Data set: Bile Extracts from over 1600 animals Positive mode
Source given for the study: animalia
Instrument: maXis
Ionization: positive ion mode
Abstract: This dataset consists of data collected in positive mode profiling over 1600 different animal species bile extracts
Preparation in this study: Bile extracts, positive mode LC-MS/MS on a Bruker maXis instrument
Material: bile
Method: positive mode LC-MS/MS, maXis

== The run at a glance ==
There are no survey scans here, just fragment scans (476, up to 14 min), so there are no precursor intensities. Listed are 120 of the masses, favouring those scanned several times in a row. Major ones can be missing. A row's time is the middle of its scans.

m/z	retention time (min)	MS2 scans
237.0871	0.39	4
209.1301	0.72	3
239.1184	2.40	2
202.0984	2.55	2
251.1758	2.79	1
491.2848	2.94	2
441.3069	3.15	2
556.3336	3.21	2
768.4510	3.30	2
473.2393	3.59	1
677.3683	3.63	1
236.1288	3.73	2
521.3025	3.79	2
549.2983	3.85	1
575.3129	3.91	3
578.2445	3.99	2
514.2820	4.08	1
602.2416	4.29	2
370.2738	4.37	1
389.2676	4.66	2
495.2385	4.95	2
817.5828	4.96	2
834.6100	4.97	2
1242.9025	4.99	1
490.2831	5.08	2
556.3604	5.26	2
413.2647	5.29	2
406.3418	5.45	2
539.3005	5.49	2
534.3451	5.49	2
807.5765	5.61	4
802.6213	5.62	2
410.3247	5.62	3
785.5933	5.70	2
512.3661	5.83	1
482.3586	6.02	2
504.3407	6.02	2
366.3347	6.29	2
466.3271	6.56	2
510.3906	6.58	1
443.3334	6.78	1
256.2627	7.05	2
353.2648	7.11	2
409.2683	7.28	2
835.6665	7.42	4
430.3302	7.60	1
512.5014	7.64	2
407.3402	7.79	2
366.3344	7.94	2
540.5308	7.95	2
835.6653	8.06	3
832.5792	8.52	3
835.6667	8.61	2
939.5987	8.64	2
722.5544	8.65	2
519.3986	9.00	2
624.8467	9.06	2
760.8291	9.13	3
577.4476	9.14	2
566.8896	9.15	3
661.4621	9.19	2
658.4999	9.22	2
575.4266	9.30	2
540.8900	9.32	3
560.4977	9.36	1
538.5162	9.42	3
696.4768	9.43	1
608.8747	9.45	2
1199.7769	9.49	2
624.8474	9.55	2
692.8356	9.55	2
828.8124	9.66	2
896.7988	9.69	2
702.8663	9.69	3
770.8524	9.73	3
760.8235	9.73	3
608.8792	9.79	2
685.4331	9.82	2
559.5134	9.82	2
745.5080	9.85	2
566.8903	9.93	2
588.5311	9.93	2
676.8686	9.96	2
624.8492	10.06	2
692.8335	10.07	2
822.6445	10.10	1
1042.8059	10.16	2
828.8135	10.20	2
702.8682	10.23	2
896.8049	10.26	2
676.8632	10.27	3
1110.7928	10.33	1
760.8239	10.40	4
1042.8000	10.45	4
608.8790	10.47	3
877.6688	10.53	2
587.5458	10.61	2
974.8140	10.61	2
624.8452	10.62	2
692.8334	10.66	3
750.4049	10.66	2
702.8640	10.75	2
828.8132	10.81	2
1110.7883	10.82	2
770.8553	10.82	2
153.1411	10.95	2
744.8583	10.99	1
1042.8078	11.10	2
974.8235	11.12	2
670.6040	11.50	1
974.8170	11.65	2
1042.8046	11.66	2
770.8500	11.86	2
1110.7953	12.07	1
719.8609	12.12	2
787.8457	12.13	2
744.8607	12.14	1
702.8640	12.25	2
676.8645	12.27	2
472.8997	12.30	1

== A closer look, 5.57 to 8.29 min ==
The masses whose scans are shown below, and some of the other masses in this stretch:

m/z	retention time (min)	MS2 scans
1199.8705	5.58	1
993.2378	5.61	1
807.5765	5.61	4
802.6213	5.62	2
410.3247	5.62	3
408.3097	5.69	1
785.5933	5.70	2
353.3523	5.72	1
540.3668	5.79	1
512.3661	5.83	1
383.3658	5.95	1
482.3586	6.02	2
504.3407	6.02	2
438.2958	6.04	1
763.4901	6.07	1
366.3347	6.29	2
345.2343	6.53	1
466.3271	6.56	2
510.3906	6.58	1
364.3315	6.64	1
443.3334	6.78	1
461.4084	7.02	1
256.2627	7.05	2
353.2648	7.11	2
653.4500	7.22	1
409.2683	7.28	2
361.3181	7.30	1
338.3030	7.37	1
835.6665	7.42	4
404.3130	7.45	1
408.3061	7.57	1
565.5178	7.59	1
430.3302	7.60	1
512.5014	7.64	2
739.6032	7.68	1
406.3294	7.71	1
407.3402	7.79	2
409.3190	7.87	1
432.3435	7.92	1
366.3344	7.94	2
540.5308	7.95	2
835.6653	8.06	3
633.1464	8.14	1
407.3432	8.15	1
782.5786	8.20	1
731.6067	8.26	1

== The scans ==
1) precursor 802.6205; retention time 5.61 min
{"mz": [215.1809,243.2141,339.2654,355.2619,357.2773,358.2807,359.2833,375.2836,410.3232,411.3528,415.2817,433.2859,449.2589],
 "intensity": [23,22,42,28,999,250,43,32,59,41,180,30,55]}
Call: Tentative composition C48H84NO8+. This ion alone may not settle the call.
Peak assignments: 357.2773: C24H37O2+; 410.3232: C24H44NO4+; 415.2817: C26H39O4+; 449.2589: C25H37O7+

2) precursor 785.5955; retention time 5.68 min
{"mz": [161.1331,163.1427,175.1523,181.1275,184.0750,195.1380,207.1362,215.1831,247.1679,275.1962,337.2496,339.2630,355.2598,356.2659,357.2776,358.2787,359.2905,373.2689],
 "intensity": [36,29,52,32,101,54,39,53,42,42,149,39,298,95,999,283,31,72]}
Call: Tentative composition C48H81O8+. A better scan would help confirm this.
Peak assignments: 195.1380: C12H19O2+; 247.1679: C16H23O2+; 357.2776: C24H37O2+

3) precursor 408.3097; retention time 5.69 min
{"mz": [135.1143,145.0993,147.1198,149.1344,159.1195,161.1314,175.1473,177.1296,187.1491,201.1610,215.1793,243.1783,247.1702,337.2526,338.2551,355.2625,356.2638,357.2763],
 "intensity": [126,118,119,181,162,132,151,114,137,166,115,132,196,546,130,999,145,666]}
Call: Tentatively 7alpha-hydroxy-3-oxo-5beta-cholan-24-oate, CC(CCC(=O)O)C1CCC2C3C(O)CC4CC(=O)CCC4(C)C3CCC12C or a related isomer (C24H38O4, [M+NH4]+). Class: Steroids and steroid derivatives.
Peak assignments: 149.1344: C11H17+; 161.1314: C12H17+; 175.1473: C13H19+; 177.1296: C12H17O+; 187.1491: C14H19+; 215.1793: C16H23+; 247.1702: C16H23O2+; 337.2526: C24H33O+; 355.2625: C24H35O2+ loss of 2 H2O + NH3
Structure candidates for C24H38O4 [M+NH4]+, most likely first: 7alpha-hydroxy-3-oxo-5beta-cholan-24-oate, CC(CCC(=O)O)C1CCC2C3C(O)CC4CC(=O)CCC4(C)C3CCC12C (38%); 12alpha-hydroxy-3-oxo-5beta-cholan-24-oate, CC(CCC(=O)O)C1CCC2C3CCC4CC(=O)CCC4(C)C3CC(O)C12C (24%); 3beta-Hydroxy-11-oxo-5beta-cholan-24-oic Acid, CC(CCC(=O)O)C1CCC2C3CCC4CC(O)CCC4(C)C3C(=O)CC12C (6%); CC(CCC(=O)O)C1CCC2C3CC(=O)C4CC(O)CCC4(C)C3CCC12C (5%); none of these (27%)

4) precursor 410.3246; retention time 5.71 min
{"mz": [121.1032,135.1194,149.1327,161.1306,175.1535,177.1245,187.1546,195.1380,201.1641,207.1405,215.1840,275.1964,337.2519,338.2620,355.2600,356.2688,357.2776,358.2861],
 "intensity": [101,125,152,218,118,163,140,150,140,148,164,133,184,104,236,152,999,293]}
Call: Ion C24H44NO4+, likely [M+NH4]+ of C24H40O4; structure open.
Peak assignments: 121.1032: C9H13+; 149.1327: C11H17+; 195.1380: C12H19O2+; 201.1641: C15H21+; 207.1405: C13H19O2+; 357.2776: C24H37O2+ loss of 2 H2O + NH3

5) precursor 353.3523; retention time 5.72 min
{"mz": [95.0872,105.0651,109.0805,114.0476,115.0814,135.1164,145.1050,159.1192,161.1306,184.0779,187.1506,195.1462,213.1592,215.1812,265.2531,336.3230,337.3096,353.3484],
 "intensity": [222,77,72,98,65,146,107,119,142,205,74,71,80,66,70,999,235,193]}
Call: Tentative composition C22H45N2O+.

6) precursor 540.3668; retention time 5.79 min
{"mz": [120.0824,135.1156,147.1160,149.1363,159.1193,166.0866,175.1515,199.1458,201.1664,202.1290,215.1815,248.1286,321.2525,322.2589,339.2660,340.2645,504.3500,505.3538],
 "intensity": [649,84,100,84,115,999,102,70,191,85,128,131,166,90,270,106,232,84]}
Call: Tentatively Phe-DCA, CC(CCC(=O)NC(Cc1ccccc1)C(=O)O)C1CCC2C3CCC4CC(O)CCC4(C)C3CC(O)C12C (C33H49NO5, [M+H]+).
Peak assignments: 120.0824: C8H10N+; 135.1156: C10H15+; 147.1160: C11H15+; 159.1193: C12H15+; 166.0866: C9H12NO2+; 201.1664: C15H21+; 215.1815: C16H23+; 248.1286: C14H18NO3+; 322.2589: C16H36NO5+; 339.2660: C24H35O+; 340.2645: C23H34NO+; 504.3500: C33H46NO3+ loss of 2 H2O
Structure candidates for C33H49NO5 [M+H]+, most likely first: Phe-DCA, CC(CCC(=O)NC(Cc1ccccc1)C(=O)O)C1CCC2C3CCC4CC(O)CCC4(C)C3CC(O)C12C (69%); Phenylalanine conjugated chenodeoxycholic acid, CC(CCC(=O)NC(Cc1ccccc1)C(=O)O)C1CCC2C3C(O)CC4CC(O)CCC4(C)C3CCC12C (4%); none of these (27%)

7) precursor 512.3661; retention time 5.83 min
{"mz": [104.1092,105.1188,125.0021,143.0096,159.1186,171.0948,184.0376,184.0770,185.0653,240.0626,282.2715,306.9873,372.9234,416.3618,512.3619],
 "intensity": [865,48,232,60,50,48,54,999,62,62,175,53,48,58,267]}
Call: Ion C25H55NO7P+, likely [M+H]+ of C25H54NO7P; structure open.

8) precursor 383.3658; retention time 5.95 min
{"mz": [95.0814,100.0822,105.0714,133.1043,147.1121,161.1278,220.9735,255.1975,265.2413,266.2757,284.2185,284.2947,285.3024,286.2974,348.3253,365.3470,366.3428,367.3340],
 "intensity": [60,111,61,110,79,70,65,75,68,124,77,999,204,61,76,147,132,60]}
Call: Formula candidates: C23H47N2O2+ 0.56. Top candidate: [M+H]+ of C23H46N2O2. Assuming C23H47N2O2+: fragment formulas: 367.3340 C22H43N2O2+, 348.3253 C23H42NO+, 284.2947 C18H38NO+, 161.1278 C7H17N2O2+, 147.1121 C6H15N2O2+, 105.0714 C8H9+. Mass differences fit NH3 to 366.3428.

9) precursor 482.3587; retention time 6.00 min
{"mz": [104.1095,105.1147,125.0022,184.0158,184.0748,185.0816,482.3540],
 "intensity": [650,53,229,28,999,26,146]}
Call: Likely the lipid LPC O-16:0 (C24H52NO6P, [M+H]+).

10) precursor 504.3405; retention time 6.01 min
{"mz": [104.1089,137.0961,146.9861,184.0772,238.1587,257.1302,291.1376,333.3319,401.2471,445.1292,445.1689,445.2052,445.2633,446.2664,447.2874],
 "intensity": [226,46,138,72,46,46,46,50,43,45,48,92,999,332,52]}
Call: Appears at about the same time as scan 9, and together they fit one molecule, C24H52NO6P, as [M+H]+ there and [M+Na]+ here. That would make the ion C24H52NNaO6P+.

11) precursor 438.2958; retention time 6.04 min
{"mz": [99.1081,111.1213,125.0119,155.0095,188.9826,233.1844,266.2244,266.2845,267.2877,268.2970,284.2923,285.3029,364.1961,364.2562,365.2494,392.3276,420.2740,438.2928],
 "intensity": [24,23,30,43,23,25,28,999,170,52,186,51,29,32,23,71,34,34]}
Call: A weak lead: LPE O-16:1, C21H44NO6P, [M+H]+. A better scan would help confirm this.
Peak assignments: 155.0095: C3H8O5P+; 266.2845: C18H36N+

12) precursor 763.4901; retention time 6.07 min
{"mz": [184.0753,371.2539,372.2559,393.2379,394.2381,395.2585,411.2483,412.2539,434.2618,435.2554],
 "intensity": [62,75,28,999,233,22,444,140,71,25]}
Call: Tentative composition C48H68NaO6+. Class: Steroids and steroid derivatives.
Peak assignments: 371.2539: C22H36NaO3+; 393.2379: C24H34NaO3+; 411.2483: C24H36NaO4+

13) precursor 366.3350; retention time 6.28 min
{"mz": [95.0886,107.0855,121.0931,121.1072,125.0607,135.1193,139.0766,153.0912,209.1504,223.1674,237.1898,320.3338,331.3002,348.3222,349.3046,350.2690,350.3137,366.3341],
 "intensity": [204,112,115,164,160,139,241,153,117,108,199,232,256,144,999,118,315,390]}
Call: Mass differences fit H2O + NH3 to 331.3002, CH2O2 to 320.3338.

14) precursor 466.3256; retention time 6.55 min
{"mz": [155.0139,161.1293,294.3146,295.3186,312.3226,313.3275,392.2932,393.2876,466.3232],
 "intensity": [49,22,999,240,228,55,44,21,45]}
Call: Ion C23H49NO6P+, likely [M+H]+ of C23H48NO6P; structure open. A better scan would help confirm this.
Peak assignments: 294.3146: C20H40N+; 392.2932: C20H43NO4P+ loss of C3H6O2

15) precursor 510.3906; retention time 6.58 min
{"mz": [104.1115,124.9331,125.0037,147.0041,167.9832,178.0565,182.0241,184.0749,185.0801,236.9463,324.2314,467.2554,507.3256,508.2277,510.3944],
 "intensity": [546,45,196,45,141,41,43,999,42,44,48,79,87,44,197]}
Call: Likely the lipid LPC O-18:0 (C26H56NO6P, [M+H]+).
Peak assignments: 147.0041: CH8O6P+; 324.2314: C15H35NO4P+; 510.3944: precursor

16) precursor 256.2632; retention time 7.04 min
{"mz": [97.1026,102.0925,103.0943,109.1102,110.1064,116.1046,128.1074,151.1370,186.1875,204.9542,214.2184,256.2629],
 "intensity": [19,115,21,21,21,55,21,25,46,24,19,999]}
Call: Tentative composition C16H34NO+.
Peak assignments: 97.1026: C7H13+; 102.0925: C5H12NO+; 128.1074: C7H14NO+; 186.1875: C11H24NO+ loss of C5H10; 214.2184: C13H28NO+ loss of C3H6; 256.2629: precursor
Structure candidates for C16H33NO [M+H]+, most likely first: N,N-dimethyltetradecanamide, CCCCCCCCCCCCCC(=O)N(C)C (16%); N-undecylpentanamide, CCCCCCCCCCCNC(=O)CCCC (7%); none of these (77%)

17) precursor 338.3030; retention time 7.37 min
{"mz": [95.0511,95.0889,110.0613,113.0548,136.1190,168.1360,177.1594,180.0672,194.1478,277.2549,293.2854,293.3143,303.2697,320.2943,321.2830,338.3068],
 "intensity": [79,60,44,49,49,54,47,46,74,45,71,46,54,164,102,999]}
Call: Tentative composition C21H40NO2+.
Peak assignments: 95.0511: C6H7O+; 110.0613: C6H8NO+; 277.2549: C19H33O+ loss of C2H7NO; 293.2854: C20H37O+ loss of CH3NO; 303.2697: C21H35O+ loss of H2O + NH3; 320.2943: C21H38NO+ loss of H2O; 321.2830: C21H37O2+ loss of NH3; 338.3068: precursor

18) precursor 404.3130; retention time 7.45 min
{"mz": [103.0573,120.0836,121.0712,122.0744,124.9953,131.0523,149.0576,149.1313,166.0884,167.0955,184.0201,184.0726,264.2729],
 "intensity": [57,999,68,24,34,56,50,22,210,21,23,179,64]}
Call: Composition C25H42NO3+; not identified further. A better scan would help confirm this. Much of the strong signal is not assigned to this ion.

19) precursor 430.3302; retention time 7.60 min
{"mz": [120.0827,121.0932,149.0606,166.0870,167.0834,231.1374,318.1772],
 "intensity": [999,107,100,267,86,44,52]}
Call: Ion C27H44NO3+, likely [M+H]+ of C27H43NO3; structure open. A better scan would help confirm this.
Peak assignments: 120.0827: C8H10N+; 149.0606: C9H9O2+; 166.0870: C9H12NO2+; 231.1374: C15H19O2+

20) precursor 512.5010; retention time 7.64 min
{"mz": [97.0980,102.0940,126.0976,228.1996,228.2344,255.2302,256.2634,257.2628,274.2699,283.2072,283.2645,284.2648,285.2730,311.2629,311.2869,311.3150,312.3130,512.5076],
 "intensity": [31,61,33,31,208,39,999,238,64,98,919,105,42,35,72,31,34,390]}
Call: Composition C32H66NO3+; not identified further. A better scan would help confirm this.
Peak assignments: 228.2344: C14H30NO+; 256.2634: C16H34NO+; 283.2645: C18H35O2+; 512.5076: precursor

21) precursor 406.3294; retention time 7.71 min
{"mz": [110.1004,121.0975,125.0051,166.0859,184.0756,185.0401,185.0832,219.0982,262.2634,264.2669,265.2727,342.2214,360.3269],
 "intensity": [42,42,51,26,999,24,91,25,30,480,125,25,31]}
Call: Formula candidates: C25H44NO3+ 0.83. Top candidate: [M+H]+ of C25H43NO3.

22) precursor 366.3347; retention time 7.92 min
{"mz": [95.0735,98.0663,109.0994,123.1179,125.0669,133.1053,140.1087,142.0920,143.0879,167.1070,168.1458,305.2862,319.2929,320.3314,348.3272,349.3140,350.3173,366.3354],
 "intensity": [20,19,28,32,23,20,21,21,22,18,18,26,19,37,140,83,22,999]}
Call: Tentative composition C23H44NO2+.
Peak assignments: 123.1179: C9H15+; 140.1087: C8H14NO+; 143.0879: C11H11+; 167.1070: C10H15O2+; 305.2862: C21H37O+ loss of C2H7NO; 320.3314: C22H42N+ loss of CH2O2; 348.3272: C23H42NO+ loss of H2O; 349.3140: C23H41O2+ loss of NH3; 366.3354: precursor

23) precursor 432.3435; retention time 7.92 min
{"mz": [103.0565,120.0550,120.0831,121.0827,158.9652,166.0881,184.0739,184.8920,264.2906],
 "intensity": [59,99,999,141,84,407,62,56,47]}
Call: Tentative composition C27H46NO3+. A better scan would help confirm this. Much of the strong signal is not assigned to this ion.

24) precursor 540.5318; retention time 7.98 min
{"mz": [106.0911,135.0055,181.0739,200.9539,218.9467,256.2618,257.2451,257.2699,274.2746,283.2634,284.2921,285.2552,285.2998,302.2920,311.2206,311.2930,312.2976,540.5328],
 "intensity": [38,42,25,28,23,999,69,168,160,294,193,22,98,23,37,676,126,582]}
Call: Composition C34H70NO3+; not identified further.
Peak assignments: 256.2618: C16H34NO+; 274.2746: C16H36NO2+; 283.2634: C18H35O2+; 311.2930: C20H39O2+; 540.5328: precursor

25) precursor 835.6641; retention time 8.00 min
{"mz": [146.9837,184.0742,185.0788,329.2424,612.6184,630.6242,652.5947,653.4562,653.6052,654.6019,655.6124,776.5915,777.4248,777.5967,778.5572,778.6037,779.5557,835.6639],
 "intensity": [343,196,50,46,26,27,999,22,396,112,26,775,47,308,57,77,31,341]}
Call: [M+Na]+ of SM 42:2;O2, C47H93N2O6P.
Peak assignments: 776.5915: C44H84NNaO6P+ loss of C3H9N; 778.6037: C44H86NNaO6P+ loss of C3H7N; 835.6639: precursor

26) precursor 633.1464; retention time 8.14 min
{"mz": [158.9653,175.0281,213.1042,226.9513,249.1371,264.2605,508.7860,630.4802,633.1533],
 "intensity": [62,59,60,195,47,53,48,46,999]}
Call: Likely siloxane background ion. A better scan would help confirm this.

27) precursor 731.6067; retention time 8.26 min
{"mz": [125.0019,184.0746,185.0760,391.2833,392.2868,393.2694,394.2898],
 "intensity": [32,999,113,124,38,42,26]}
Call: Lipid: SM 36:1;O2 (C41H83N2O6P, [M+H]+). Sum composition; the individual chains are not resolved.

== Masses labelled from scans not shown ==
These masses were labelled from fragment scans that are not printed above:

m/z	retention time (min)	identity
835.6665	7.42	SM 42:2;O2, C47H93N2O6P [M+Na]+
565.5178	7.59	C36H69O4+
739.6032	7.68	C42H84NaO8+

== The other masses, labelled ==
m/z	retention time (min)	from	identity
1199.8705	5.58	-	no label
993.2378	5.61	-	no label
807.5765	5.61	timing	probably [2M+Na]+ of the molecule that gives 410.3247 (C24H40O4)
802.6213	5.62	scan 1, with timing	probably [2M+NH4]+ of the molecule that gives 410.3247 (C24H40O4)
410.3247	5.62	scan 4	probably C24H40O4 [M+NH4]+
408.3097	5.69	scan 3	tentatively 7alpha-hydroxy-3-oxo-5beta-cholan-24-oate or an isomer, C24H38O4 [M+NH4]+
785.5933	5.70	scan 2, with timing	probably [2M+H]+ of the molecule that gives 410.3247 (C24H40O4)
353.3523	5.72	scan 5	tentatively C22H45N2O+
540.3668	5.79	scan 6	tentatively Phe-DCA, C33H49NO5 [M+H]+
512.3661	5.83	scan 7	probably C25H54NO7P [M+H]+
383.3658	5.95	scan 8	no label
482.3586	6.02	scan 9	likely LPC O-16:0, C24H52NO6P [M+H]+
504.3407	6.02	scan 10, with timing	probably [M+Na]+ of the molecule that gives 482.3586 (likely LPC O-16:0)
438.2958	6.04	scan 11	tentatively LPE O-16:1, C21H44NO6P [M+H]+
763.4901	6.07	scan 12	tentatively C48H68NaO6+
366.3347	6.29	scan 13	no label
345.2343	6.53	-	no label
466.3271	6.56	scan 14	probably C23H48NO6P [M+H]+
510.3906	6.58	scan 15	likely LPC O-18:0, C26H56NO6P [M+H]+
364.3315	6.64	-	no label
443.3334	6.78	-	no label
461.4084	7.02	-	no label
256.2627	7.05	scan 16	tentatively C16H34NO+
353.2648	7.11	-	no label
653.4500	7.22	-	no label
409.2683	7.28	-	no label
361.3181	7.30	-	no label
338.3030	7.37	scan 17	tentatively C21H40NO2+
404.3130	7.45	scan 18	probably C25H42NO3+ (the spectrum may be mixed)
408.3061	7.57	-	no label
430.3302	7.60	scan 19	probably C27H43NO3 [M+H]+
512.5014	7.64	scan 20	probably C32H66NO3+
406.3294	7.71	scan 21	no label
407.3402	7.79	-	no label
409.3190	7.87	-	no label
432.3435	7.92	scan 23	tentatively C27H46NO3+ (the spectrum may be mixed)
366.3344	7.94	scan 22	tentatively C23H44NO2+
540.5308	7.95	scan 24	C34H70NO3+
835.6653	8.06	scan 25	SM 42:2;O2, C47H93N2O6P [M+Na]+
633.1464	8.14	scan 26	probably a siloxane background ion
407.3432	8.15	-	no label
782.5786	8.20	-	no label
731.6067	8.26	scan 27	SM 36:1;O2, C41H83N2O6P [M+H]+

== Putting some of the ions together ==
- At 5.62 min, 4 masses probably come from one molecule, C24H40O4: 410.3247 [M+NH4]+, 785.5933 [2M+H]+, 807.5765 [2M+Na]+ and 802.6213 [2M+NH4]+.
- At 6.02 min, 2 masses probably come from one molecule, likely LPC O-16:0 (C24H52NO6P): 482.3586 [M+H]+ and 504.3407 [M+Na]+.